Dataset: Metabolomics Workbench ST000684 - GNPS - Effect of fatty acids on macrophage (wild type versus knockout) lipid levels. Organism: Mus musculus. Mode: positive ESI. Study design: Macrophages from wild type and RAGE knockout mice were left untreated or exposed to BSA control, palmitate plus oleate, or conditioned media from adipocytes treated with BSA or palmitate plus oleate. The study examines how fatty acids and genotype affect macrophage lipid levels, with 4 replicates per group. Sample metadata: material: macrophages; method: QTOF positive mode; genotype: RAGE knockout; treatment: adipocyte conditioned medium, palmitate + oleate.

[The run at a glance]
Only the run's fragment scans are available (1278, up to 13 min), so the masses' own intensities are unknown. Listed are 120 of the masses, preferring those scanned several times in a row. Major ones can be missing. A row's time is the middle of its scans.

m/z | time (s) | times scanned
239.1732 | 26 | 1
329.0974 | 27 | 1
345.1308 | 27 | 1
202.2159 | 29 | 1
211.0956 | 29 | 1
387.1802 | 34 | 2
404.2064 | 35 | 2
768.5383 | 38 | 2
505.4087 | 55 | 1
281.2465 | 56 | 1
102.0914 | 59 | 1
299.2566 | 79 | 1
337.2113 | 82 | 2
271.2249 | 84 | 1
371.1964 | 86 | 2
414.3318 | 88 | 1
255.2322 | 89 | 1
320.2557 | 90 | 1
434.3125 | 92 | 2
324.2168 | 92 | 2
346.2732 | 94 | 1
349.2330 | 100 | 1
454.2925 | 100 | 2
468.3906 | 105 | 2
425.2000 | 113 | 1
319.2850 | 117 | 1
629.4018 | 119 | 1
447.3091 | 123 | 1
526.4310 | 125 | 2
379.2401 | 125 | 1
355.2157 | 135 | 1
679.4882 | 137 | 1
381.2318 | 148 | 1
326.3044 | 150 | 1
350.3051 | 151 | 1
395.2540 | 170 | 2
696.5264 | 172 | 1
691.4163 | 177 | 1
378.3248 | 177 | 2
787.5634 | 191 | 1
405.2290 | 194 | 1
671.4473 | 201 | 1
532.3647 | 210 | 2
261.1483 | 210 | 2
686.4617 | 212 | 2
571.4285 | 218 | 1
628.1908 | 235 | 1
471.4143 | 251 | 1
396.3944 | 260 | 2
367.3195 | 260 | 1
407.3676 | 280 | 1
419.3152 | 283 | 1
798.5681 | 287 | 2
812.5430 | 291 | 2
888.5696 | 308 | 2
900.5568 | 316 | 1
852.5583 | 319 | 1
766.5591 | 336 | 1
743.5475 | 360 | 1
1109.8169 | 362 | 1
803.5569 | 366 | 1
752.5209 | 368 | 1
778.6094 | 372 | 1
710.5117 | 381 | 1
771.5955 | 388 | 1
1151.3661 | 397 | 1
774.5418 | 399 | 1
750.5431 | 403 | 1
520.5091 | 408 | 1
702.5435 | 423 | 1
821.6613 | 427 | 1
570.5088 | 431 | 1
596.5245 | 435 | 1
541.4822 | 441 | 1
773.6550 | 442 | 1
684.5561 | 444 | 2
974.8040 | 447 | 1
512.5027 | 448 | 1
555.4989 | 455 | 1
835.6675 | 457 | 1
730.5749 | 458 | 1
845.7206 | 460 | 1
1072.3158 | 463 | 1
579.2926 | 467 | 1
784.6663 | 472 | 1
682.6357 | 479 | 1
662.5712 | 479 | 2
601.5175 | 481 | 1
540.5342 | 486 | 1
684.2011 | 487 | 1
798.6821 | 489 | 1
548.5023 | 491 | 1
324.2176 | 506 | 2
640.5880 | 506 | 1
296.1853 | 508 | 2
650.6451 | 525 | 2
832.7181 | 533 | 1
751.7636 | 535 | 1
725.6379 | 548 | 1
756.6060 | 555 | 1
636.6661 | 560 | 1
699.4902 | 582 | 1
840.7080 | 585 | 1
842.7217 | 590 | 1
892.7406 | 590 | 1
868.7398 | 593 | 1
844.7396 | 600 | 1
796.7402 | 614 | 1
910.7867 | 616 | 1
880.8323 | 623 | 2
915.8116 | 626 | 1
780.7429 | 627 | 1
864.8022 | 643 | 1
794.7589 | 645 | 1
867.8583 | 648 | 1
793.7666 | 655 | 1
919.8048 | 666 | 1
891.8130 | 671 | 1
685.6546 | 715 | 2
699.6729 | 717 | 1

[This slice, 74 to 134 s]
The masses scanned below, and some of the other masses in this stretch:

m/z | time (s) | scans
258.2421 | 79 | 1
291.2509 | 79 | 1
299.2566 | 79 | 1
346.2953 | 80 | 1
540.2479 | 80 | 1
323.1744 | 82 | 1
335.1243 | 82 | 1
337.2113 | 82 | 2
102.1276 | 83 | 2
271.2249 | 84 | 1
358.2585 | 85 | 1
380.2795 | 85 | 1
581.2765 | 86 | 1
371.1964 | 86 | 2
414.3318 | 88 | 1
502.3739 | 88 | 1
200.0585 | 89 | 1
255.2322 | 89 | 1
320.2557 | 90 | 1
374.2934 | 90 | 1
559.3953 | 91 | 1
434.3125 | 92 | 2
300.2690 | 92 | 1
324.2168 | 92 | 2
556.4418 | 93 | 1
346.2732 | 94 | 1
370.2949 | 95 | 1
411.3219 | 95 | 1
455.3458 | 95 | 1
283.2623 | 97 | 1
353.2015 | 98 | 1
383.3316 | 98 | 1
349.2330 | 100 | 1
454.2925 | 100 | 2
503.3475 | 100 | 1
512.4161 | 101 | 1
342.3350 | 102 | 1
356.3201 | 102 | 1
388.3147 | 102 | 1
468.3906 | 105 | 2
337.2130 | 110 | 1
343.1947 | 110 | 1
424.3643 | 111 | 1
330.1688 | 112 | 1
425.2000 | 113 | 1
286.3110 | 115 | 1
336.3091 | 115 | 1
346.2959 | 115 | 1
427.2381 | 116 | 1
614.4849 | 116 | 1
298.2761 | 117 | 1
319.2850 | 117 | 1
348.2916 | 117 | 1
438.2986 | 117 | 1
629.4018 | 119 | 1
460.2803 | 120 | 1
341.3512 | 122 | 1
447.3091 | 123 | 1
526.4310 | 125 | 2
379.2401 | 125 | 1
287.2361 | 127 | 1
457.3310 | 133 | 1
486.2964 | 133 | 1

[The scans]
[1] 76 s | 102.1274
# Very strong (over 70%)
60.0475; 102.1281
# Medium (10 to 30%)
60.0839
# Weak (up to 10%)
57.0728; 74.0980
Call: Best ion formula, uncertain: C6H16N+.

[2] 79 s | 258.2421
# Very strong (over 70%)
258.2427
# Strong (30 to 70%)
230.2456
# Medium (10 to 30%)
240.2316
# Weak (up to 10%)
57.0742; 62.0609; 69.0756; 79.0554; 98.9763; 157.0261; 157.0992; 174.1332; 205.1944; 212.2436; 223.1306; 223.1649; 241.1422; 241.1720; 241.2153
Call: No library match. No formula scored well. Mass differences fit NH3 to 241.2153, H2O to 240.2316, CO to 230.2456.

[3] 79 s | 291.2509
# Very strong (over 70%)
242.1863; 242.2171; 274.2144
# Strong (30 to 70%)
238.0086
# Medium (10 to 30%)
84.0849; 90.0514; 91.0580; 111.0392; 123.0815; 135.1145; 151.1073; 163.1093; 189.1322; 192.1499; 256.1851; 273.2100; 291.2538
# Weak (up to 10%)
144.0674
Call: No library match. No formula scored well.

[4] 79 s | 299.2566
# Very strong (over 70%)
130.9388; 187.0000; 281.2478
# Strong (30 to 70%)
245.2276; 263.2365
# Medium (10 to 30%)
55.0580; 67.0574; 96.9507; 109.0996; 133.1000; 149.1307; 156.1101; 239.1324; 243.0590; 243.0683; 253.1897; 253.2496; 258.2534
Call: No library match. No formula scored well. Mass differences fit CH2O2 to 253.2496.

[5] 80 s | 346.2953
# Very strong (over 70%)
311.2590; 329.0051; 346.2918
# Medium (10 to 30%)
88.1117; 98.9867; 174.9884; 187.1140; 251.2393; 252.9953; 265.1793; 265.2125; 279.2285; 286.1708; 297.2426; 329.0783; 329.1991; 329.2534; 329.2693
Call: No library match. No formula scored well. Mass differences fit NH3 to 329.2693. Low-mass fragments fit 88.1117 C5H14N+.

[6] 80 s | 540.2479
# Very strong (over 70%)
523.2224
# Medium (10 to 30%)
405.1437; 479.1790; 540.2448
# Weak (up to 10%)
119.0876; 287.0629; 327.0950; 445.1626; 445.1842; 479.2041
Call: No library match. Formula candidates: C30H35N3NaO5+ 0.17. Mass differences fit NH3 to 523.2224.

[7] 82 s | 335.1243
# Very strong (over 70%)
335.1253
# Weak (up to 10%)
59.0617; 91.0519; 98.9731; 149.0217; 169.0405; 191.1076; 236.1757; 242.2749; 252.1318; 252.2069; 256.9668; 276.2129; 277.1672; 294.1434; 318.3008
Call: Best ion formula, uncertain: C19H20NaO4+. This ion alone may not settle the call.

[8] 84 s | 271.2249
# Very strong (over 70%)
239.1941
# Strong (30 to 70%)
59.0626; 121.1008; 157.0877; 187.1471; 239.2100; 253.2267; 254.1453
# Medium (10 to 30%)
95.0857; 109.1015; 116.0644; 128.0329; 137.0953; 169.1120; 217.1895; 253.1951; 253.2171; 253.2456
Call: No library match. No formula scored well.

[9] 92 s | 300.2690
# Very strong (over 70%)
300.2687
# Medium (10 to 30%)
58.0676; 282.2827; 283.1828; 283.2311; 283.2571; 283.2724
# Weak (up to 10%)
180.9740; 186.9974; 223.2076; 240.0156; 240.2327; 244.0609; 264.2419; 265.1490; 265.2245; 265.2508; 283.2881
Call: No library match. No formula scored well.

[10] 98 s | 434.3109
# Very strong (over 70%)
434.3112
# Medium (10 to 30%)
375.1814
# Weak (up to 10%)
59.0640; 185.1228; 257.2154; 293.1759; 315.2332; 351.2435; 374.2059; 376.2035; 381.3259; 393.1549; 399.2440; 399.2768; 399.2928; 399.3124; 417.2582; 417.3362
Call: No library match. No formula scored well.

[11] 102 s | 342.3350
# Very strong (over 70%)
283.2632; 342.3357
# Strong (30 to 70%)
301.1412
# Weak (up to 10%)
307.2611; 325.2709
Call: Tentatively hexadecanoylcholine, CCCCCCCCCCCCCCCC(=O)OCC[N+](C)(C)C or a related isomer (C21H44NO2, [M]+). Likely class: Organonitrogen compounds.

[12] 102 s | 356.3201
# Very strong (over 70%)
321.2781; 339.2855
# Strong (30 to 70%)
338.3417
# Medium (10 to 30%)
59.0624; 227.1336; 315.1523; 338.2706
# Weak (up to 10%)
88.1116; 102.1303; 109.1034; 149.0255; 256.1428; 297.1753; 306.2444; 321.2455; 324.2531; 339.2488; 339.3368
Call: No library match. No formula scored well. Low-mass fragments fit 88.1116 C5H14N+.

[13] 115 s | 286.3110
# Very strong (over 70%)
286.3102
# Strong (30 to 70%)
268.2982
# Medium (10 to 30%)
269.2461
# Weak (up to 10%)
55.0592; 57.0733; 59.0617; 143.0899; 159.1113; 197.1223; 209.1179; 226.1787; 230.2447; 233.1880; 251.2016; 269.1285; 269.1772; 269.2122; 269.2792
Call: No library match. Formula candidates: C18H40NO+ 0.59. Top candidate: [M+H]+ of C18H39NO.

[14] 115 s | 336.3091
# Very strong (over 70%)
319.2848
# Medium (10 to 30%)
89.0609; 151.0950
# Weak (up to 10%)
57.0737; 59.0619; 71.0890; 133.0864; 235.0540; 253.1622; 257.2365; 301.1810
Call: Tentatively Triethylene Glycol Monododecyl Ether, CCCCCCCCCCCCOCCOCCOCCO or a related isomer (C18H38O4, [M+NH4]+). A better scan would help confirm this.

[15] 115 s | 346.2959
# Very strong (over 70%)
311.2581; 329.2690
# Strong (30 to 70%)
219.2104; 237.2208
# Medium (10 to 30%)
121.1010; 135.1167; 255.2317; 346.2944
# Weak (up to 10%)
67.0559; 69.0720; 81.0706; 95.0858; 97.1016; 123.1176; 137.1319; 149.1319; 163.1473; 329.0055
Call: C19H40NO4+; most likely C19H36O4 as [M+NH4]+. No structure assigned.

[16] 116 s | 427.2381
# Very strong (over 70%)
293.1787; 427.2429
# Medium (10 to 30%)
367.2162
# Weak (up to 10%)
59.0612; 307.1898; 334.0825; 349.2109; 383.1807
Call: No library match. Formula candidates: C19H41O6P2+ 0.38; C20H35N4O4S+ 0.09. Mass differences fit C2H4O2 to 367.2162.

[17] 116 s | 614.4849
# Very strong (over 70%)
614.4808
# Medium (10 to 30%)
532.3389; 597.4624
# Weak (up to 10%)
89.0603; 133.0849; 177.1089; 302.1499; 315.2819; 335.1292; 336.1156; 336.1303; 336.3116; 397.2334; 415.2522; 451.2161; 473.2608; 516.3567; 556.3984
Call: Ion formula C31H68NO10+; adduct and structure open. A better scan would help confirm this.

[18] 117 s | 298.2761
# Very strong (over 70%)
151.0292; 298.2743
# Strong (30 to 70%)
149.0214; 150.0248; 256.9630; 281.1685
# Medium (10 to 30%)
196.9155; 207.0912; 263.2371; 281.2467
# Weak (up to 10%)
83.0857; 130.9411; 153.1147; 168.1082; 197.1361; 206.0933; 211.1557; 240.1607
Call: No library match. No formula scored well. Low-mass fragments fit 83.0857 C6H11+.

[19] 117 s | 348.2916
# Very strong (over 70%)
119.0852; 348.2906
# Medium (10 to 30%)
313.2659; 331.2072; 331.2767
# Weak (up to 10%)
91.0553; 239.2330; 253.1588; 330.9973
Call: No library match. Formula candidates: C22H38NO2+ 0.09. Low-mass fragments fit 119.0852 C9H11+.

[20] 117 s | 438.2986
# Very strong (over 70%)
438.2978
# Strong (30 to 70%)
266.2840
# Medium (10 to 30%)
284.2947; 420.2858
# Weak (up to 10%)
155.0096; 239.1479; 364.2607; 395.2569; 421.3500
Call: Lipid LPE O-16:1 (C21H44NO6P, [M+H]+), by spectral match. The chain is known only by its carbons and double bonds.

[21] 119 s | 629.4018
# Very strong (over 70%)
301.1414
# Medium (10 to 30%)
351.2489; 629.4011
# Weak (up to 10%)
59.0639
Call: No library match. Formula candidates: C35H58NaO8+ 0.22.

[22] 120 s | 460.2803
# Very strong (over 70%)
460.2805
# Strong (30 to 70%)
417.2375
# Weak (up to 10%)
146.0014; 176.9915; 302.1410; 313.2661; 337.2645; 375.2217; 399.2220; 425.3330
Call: Appears at about the same time as scan 20, and together they fit one molecule, C21H44NO6P, as [M+H]+ there and [M+Na]+ here. Likely the lipid LPE O-16:1 (C21H44NO6P, [M+Na]+). This ion alone may not settle the call.

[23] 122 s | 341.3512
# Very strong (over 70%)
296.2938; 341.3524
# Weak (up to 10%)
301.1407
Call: Best ion formula, uncertain: C21H45N2O+.
Ranked candidates for C21H44N2O [M+H]+:
- N-[3-(dimethylamino)propyl]hexadecanamide, CCCCCCCCCCCCCCCC(=O)NCCCN(C)C, p=34%
- something else, p=66%

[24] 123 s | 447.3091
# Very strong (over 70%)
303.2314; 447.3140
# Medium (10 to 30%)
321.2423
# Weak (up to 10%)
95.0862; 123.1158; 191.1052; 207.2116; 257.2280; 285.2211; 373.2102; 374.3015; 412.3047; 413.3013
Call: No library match. Formula candidates: C27H43O5+ 0.17.

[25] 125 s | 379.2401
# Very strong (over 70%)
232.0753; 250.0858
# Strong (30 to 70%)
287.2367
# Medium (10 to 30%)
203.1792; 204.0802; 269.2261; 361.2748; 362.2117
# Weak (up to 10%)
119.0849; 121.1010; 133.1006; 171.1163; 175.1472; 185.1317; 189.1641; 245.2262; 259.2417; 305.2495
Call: Tentatively Octocrylene, CCCCC(CC)COC(=O)C(C#N)=C(c1ccccc1)c1ccccc1 (C24H27NO2, [M+NH4]+).
Ranked candidates for C24H27NO2 [M+NH4]+:
- Octocrylene, CCCCC(CC)COC(=O)C(C#N)=C(c1ccccc1)c1ccccc1, p=64%
- octyl 2-cyano-3,3-diphenylprop-2-enoate, CCCCCCCCOC(=O)C(C#N)=C(c1ccccc1)c1ccccc1, p=19%
- octan-2-yl 2-cyano-3,3-diphenylprop-2-enoate, CCCCCCC(C)OC(=O)C(C#N)=C(c1ccccc1)c1ccccc1, p=3%
- something else, p=14%

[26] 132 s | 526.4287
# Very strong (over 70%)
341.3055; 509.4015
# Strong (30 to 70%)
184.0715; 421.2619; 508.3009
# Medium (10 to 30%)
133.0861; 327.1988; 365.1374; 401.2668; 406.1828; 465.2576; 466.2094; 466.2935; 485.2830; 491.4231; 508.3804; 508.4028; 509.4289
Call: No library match. No formula scored well. Mass differences fit NH3 to 509.4015. Low-mass fragments fit 133.0861 C6H13O3+.

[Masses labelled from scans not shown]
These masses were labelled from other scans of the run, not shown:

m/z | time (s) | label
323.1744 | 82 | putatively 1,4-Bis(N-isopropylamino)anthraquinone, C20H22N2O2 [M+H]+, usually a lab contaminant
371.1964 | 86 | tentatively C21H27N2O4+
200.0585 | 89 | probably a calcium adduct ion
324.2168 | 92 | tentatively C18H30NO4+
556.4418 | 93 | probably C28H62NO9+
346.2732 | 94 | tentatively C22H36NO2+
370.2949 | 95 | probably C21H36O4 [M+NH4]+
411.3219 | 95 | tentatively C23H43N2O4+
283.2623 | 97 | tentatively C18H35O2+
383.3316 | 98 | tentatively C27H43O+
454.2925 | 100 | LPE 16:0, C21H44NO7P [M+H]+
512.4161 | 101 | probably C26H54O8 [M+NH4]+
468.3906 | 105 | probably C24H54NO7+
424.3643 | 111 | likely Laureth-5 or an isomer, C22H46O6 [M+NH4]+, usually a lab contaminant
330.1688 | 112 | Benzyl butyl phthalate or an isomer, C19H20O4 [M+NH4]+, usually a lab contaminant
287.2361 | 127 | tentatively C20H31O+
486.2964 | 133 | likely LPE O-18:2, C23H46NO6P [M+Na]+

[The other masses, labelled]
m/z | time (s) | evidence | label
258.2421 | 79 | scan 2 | unlabelled
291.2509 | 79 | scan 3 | unlabelled
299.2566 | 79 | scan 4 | unlabelled
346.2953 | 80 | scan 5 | unlabelled
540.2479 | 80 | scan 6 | unlabelled
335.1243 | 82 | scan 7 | tentatively C19H20NaO4+
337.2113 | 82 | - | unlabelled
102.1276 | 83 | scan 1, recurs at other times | tentatively C6H16N+ (perhaps background, or a peak's tail)
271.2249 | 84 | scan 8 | unlabelled
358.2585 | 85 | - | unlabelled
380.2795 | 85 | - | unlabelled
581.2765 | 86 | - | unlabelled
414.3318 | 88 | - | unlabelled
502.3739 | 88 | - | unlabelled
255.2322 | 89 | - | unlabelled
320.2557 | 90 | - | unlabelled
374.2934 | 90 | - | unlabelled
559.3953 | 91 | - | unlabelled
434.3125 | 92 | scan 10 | unlabelled
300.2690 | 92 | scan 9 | unlabelled
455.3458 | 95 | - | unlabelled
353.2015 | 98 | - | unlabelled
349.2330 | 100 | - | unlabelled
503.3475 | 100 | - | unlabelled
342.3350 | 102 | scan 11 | tentatively hexadecanoylcholine or an isomer, C21H44NO2 [M]+
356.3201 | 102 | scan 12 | unlabelled
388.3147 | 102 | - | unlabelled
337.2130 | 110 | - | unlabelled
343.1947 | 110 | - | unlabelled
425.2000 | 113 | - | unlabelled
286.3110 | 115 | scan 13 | unlabelled
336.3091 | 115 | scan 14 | tentatively Triethylene Glycol Monododecyl Ether or an isomer, C18H38O4 [M+NH4]+, usually a lab contaminant
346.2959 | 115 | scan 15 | probably C19H36O4 [M+NH4]+
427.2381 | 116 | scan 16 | unlabelled
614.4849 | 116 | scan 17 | probably C31H68NO10+
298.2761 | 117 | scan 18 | unlabelled
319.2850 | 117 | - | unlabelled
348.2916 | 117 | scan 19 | unlabelled
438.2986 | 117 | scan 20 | putatively LPE O-16:1, C21H44NO6P [M+H]+
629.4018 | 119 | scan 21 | unlabelled
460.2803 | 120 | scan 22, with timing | probably [M+Na]+ of the molecule that gives 438.2986 (putatively LPE O-16:1)
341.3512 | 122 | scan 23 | tentatively C21H45N2O+
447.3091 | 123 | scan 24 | unlabelled
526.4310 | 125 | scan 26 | unlabelled
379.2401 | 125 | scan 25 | tentatively Octocrylene, C24H27NO2 [M+NH4]+, usually a lab contaminant
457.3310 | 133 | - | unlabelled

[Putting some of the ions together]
- At 117 s, 2 masses probably come from one molecule, putatively LPE O-16:1 (C21H44NO6P): 438.2986 [M+H]+ and 460.2803 [M+Na]+.